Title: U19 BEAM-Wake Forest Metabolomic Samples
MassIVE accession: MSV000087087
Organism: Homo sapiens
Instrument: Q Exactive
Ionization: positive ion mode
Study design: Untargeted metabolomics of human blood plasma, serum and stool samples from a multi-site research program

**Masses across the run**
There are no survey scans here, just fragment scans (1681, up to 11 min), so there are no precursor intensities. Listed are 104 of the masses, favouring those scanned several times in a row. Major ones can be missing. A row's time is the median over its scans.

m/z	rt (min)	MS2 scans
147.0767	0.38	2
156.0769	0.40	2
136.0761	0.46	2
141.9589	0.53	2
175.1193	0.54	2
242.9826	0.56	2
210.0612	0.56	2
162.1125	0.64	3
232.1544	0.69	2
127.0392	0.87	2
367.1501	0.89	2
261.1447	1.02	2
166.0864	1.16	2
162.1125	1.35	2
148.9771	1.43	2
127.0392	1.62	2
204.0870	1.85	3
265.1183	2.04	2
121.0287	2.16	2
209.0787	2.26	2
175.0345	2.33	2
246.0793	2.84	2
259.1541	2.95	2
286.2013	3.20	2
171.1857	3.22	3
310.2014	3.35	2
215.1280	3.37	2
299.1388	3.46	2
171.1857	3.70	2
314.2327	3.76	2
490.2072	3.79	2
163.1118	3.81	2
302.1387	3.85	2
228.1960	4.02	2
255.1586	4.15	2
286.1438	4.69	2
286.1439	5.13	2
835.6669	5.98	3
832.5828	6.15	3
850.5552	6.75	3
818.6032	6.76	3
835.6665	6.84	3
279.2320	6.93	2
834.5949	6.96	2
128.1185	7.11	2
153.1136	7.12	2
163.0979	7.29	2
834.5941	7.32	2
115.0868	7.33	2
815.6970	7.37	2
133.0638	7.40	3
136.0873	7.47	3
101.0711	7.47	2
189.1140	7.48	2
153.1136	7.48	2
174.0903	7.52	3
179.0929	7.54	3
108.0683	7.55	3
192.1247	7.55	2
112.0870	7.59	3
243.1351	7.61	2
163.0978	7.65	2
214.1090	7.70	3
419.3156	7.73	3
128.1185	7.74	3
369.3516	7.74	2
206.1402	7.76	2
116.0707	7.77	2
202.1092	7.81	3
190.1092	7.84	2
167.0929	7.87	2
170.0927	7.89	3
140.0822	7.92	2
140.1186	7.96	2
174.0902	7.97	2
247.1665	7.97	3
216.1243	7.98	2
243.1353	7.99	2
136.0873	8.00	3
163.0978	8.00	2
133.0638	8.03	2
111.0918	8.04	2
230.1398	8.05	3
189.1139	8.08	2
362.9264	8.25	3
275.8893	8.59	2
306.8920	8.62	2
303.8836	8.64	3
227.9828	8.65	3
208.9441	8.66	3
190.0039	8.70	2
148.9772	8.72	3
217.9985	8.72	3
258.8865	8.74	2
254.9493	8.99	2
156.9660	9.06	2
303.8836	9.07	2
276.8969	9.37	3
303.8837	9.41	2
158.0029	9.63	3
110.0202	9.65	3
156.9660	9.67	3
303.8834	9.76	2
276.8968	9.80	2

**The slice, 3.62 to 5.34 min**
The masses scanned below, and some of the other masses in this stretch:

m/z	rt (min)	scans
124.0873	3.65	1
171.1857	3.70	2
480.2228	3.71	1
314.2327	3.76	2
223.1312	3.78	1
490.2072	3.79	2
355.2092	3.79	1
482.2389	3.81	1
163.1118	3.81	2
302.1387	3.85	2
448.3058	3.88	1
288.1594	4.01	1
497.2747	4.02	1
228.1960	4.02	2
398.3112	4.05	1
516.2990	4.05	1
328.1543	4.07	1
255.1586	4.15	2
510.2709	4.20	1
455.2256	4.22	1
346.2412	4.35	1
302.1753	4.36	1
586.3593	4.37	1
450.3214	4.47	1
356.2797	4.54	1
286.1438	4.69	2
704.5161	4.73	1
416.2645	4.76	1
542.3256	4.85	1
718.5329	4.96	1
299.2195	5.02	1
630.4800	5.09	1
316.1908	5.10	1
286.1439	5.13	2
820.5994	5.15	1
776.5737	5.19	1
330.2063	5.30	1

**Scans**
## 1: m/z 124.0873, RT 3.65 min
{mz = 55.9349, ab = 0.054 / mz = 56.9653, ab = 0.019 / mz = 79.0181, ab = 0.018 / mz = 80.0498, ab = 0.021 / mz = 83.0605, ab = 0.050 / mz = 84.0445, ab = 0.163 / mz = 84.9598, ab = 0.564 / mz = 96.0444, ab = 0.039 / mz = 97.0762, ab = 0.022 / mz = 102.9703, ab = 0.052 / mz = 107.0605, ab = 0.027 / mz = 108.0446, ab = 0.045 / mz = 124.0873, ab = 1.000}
Best ion formula, uncertain: C6H10N3+. The call may need more than this one scan.

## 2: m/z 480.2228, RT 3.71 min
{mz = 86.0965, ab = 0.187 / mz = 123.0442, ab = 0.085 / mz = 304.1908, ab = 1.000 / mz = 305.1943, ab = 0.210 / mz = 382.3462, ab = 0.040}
C24H34NO9+; most likely C24H33NO9 as [M+H]+. No structure assigned.
Peak assignments:
- 86.0965 = C5H12N+
- 123.0442 = C7H7O2+
- 304.1908 = C18H26NO3+

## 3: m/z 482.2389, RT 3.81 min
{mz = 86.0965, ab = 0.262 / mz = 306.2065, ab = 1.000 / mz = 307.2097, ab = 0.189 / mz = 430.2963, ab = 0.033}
The ion is C24H36NO9+. This ion alone may not settle the call.
Peak assignments:
- 86.0965 = C5H12N+
- 306.2065 = C18H28NO3+

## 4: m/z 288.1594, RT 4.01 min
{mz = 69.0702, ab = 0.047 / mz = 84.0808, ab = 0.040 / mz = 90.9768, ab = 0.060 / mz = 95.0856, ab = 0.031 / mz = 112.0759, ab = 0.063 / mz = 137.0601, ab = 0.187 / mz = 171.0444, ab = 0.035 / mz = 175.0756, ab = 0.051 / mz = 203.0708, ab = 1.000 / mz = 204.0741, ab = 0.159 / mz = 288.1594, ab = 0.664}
The ion is C17H22NO3+. Class: Phenols.
Peak assignments:
- 69.0702 = C5H9+
- 112.0759 = C6H10NO+
- 137.0601 = C8H9O2+
- 175.0756 = C11H11O2+
- 203.0708 = C12H11O3+ (C5H11N lost)
- 288.1594 = C17H22NO3+ precursor

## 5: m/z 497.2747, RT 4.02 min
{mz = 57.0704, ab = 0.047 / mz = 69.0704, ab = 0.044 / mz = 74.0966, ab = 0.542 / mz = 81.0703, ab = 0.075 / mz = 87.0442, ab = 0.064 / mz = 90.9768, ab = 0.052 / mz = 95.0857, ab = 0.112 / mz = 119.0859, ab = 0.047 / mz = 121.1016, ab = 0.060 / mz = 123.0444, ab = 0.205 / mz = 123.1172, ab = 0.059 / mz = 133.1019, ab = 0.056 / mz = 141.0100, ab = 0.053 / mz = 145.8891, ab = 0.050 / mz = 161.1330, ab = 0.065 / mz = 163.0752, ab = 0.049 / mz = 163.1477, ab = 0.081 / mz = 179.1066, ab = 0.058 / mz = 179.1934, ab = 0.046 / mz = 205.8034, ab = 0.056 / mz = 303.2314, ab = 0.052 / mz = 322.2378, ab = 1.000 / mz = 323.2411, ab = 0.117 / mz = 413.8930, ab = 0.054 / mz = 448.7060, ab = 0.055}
Low-mass fragments fit 161.1330 C12H17+, 123.1172 C9H15+, 123.0444 C7H7O2+, 121.1016 C9H13+, 95.0857 C7H11+, 87.0442 C4H7O2+, 81.0703 C6H9+, 74.0966 C4H12N+.

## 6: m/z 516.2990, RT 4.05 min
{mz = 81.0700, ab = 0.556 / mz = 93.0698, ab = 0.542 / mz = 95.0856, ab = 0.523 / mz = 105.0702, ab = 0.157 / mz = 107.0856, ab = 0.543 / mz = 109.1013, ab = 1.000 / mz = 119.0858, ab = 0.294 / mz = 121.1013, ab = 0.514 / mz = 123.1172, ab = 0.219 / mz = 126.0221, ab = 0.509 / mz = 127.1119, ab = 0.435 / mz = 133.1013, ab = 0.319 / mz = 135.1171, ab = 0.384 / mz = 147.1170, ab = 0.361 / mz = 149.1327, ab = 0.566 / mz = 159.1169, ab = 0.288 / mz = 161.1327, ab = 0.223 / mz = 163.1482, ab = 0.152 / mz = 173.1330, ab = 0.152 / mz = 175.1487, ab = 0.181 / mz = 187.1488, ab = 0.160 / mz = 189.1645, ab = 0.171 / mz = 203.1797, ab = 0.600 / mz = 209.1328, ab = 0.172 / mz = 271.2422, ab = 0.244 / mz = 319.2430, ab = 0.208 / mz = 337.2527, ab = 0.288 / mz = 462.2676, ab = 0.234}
C26H46NO7S+; most likely C26H45NO7S as [M+H]+. No structure assigned.
Peak assignments:
- 81.0700 = C6H9+
- 93.0698 = C7H9+
- 95.0856 = C7H11+
- 105.0702 = C8H9+
- 107.0856 = C8H11+
- 109.1013 = C8H13+
- 119.0858 = C9H11+
- 121.1013 = C9H13+
- 123.1172 = C9H15+
- 126.0221 = C2H8NO3S+
- 127.1119 = C8H15O+
- 133.1013 = C10H13+
- 135.1171 = C10H15+
- 147.1170 = C11H15+
- 149.1327 = C11H17+
- 159.1169 = C12H15+
- 161.1327 = C12H17+
- 163.1482 = C12H19+
- 173.1330 = C13H17+
- 175.1487 = C13H19+
- 187.1488 = C14H19+
- 189.1645 = C14H21+
- 203.1797 = C15H23+
- 209.1328 = C16H17+
- 271.2422 = C20H31+
- 319.2430 = C24H31+
- 337.2527 = C24H33O+
- 462.2676 = C26H40NO4S+ (3 H2O lost)
Candidates for C26H45NO7S [M+H]+, with the chance of each:
- CC(CCC(=O)NCCS(=O)(=O)O)C1CCC2C3(O)CCC4CC(O)CCC4(C)C3CC(O)C12C, p=9%
- CC(CC(O)C(=O)NCCS(=O)(=O)O)C1CCC2C3C(O)CC4CC(O)CCC4(C)C3CCC12C, p=5%
- other, p=86%

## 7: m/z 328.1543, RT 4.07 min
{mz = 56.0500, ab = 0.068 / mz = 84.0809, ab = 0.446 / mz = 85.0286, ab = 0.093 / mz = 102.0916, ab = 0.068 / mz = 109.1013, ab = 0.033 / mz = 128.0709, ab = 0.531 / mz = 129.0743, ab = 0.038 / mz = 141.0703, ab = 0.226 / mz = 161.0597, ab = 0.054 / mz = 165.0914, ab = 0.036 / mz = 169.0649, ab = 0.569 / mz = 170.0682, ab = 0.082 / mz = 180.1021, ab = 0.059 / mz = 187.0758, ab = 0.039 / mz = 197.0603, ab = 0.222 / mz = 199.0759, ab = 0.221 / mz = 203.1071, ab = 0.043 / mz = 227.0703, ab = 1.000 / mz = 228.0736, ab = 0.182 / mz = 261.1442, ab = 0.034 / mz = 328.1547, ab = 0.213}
C19H22NO4+; most likely C19H21NO4 as [M+H]+. No structure assigned. Class: Benzodioxoles.
Peak assignments:
- 56.0500 = C3H6N+
- 84.0809 = C5H10N+
- 85.0286 = C4H5O2+
- 102.0916 = C5H12NO+
- 128.0709 = C6H10NO2+
- 141.0703 = C11H9+
- 161.0597 = C10H9O2+
- 169.0649 = C12H9O+
- 180.1021 = C10H14NO2+
- 197.0603 = C13H9O2+
- 199.0759 = C13H11O2+
- 203.1071 = C13H15O2+
- 227.0703 = C14H11O3+
- 328.1547 = C19H22NO4+ precursor

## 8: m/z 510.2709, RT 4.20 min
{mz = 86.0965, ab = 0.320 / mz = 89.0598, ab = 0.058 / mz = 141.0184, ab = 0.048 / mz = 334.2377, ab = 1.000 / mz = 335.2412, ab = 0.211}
Low-mass fragments fit 89.0598 C4H9O2+, 86.0965 C5H12N+.

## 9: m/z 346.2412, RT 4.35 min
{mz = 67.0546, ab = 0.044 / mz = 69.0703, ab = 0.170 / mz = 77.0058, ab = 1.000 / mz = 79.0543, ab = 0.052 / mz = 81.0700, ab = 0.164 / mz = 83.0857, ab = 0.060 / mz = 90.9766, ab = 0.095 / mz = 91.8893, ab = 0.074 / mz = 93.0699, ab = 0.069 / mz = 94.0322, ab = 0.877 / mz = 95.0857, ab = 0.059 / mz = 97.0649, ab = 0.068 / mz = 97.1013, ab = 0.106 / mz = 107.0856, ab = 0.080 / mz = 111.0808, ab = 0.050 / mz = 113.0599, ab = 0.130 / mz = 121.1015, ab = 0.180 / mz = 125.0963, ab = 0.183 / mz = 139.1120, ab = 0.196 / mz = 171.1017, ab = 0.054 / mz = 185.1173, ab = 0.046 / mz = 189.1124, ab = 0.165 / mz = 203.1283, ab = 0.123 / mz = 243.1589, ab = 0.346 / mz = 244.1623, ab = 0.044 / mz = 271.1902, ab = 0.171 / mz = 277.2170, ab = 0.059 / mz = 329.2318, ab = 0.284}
Low-mass fragments fit 171.1017 C9H15O3+, 139.1120 C9H15O+, 125.0963 C8H13O+, 121.1015 C9H13+, 113.0599 C6H9O2+, 111.0808 C7H11O+, 107.0856 C8H11+, 97.1013 C7H13+, 97.0649 C6H9O+, 95.0857 C7H11+, 93.0699 C7H9+, 83.0857 C6H11+, 81.0700 C6H9+, 79.0543 C6H7+, 69.0703 C5H9+.

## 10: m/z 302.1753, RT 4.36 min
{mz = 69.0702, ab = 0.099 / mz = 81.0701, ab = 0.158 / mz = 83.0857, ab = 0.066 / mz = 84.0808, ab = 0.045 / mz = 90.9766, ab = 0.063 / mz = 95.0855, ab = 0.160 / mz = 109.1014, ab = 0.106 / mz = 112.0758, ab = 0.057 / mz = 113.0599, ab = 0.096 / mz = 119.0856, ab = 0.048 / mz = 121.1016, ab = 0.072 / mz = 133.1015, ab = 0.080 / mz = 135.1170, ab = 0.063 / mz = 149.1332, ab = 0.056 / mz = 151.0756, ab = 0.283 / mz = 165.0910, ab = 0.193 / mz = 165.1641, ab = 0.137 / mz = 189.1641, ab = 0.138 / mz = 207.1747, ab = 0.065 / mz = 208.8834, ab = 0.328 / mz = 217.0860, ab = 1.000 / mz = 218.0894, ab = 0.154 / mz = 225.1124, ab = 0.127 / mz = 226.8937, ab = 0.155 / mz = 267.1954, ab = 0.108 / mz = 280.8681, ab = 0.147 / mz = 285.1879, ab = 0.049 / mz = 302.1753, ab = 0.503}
The ion is C18H24NO3+.
Peak assignments:
- 69.0702 = C5H9+
- 81.0701 = C6H9+
- 83.0857 = C6H11+
- 84.0808 = C5H10N+
- 95.0855 = C7H11+
- 109.1014 = C8H13+
- 112.0758 = C6H10NO+
- 113.0599 = C6H9O2+
- 119.0856 = C9H11+
- 121.1016 = C9H13+
- 133.1015 = C10H13+
- 135.1170 = C10H15+
- 149.1332 = C11H17+
- 151.0756 = C9H11O2+
- 165.0910 = C10H13O2+
- 165.1641 = C12H21+
- 189.1641 = C14H21+
- 217.0860 = C13H13O3+ (C5H11N lost)
- 302.1753 = C18H24NO3+ precursor

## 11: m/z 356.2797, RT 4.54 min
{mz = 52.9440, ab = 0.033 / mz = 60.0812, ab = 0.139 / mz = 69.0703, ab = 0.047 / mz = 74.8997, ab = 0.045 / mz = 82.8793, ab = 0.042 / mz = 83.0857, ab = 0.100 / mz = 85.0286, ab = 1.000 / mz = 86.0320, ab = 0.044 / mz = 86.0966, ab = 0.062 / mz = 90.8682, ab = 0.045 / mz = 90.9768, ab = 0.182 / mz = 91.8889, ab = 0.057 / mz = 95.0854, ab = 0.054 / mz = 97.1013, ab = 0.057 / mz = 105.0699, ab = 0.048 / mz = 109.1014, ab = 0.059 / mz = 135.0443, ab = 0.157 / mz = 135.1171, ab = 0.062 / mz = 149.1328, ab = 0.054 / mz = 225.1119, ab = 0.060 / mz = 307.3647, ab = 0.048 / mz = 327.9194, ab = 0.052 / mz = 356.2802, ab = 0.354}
Tentatively the lipid CAR 13:1 (C20H38NO4, [M]+).
Peak assignments:
- 60.0812 = C3H10N+
- 69.0703 = C5H9+
- 83.0857 = C6H11+
- 85.0286 = C4H5O2+
- 86.0966 = C5H12N+
- 95.0854 = C7H11+
- 97.1013 = C7H13+
- 105.0699 = C8H9+
- 109.1014 = C8H13+
- 135.0443 = C8H7O2+
- 135.1171 = C10H15+
- 149.1328 = C11H17+
- 356.2802 = C20H38NO4+ precursor

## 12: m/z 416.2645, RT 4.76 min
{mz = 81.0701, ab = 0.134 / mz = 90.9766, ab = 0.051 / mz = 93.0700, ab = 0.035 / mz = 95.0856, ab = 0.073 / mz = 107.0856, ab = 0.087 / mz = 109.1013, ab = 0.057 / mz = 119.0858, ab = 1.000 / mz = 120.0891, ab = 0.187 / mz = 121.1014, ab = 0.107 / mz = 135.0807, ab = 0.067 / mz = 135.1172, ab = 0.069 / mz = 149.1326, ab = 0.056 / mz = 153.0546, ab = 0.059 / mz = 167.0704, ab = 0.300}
Best ion formula, uncertain: C21H38NO7+.
Peak assignments:
- 81.0701 = C6H9+
- 95.0856 = C7H11+
- 107.0856 = C8H11+
- 109.1013 = C8H13+
- 119.0858 = C9H11+
- 121.1014 = C9H13+
- 135.0807 = C9H11O+
- 135.1172 = C10H15+
- 149.1326 = C11H17+
- 153.0546 = C8H9O3+
- 167.0704 = C9H11O3+
Candidates for C21H34O7 [M+NH4]+, with the chance of each:
- CC(C)=CCCC(C)=CCCC(C)=CCOC1OC(C(=O)O)C(O)C(O)C1O, p=13%
- CC1=CC(OC2OC(C(=O)O)C(O)C(O)C2O)C2C(C)CCC(C(C)C)C2C1, p=8%
- other, p=79%

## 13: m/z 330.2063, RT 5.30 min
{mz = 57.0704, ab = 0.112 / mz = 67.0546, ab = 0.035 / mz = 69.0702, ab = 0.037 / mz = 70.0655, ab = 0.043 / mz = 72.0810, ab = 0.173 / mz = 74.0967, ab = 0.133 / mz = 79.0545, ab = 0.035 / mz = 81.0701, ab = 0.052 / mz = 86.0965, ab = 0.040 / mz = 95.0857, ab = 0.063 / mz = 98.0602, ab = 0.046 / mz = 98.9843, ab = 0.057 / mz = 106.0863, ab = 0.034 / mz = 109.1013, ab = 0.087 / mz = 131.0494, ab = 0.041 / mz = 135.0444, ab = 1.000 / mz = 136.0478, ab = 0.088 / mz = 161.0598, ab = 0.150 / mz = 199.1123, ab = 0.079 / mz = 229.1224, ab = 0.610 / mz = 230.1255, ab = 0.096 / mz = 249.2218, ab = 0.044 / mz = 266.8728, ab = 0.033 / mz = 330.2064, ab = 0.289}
Tentatively Retrofractamide C, CC(C)CNC(=O)C=CCCCCC=Cc1ccc2c(c1)OCO2 or a related isomer (C20H27NO3, [M+H]+). Class: Benzodioxoles.
Peak assignments:
- 57.0704 = C4H9+
- 70.0655 = C4H8N+
- 72.0810 = C4H10N+
- 74.0967 = C4H12N+
- 81.0701 = C6H9+
- 86.0965 = C5H12N+
- 95.0857 = C7H11+
- 98.0602 = C5H8NO+
- 109.1013 = C8H13+
- 131.0494 = C9H7O+
- 135.0444 = C8H7O2+
- 161.0598 = C10H9O2+
- 199.1123 = C14H15O+
- 229.1224 = C15H17O2+
- 330.2064 = C20H28NO3+ precursor
Candidates for C20H27NO3 [M+H]+, with the chance of each:
- Retrofractamide C, CC(C)CNC(=O)C=CCCCCC=Cc1ccc2c(c1)OCO2, p=24%
- other, p=76%

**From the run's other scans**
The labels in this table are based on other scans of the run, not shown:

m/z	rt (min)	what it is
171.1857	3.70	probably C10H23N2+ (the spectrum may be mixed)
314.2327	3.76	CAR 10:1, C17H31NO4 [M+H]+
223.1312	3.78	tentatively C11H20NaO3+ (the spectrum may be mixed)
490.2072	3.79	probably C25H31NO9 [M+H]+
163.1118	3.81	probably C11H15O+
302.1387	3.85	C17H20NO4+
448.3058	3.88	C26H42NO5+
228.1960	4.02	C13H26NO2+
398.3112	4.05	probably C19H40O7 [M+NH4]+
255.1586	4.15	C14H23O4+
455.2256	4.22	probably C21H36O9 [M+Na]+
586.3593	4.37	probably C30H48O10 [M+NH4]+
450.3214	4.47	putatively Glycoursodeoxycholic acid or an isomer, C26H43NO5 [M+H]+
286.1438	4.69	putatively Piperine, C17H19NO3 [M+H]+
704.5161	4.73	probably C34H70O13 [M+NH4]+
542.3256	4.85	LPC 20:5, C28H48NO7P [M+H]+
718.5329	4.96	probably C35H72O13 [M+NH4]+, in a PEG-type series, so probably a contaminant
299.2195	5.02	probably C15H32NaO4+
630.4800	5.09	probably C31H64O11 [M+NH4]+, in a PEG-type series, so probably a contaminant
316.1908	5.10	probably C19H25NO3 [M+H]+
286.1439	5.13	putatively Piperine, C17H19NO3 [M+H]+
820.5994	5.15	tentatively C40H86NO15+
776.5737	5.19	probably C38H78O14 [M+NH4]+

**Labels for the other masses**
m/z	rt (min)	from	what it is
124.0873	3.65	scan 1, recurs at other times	tentatively C6H10N3+ (perhaps background, or a peak's tail)
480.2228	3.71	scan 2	probably C24H33NO9 [M+H]+
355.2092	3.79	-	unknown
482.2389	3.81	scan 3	probably C24H36NO9+
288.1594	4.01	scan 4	C17H22NO3+
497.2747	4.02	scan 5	unknown
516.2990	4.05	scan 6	probably C26H45NO7S [M+H]+
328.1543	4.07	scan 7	probably C19H21NO4 [M+H]+
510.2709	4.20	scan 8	unknown
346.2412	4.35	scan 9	unknown
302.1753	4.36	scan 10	C18H24NO3+
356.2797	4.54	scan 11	tentatively CAR 13:1, C20H38NO4 [M]+
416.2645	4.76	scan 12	tentatively C21H38NO7+
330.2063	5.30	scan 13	tentatively Retrofractamide C or an isomer, C20H27NO3 [M+H]+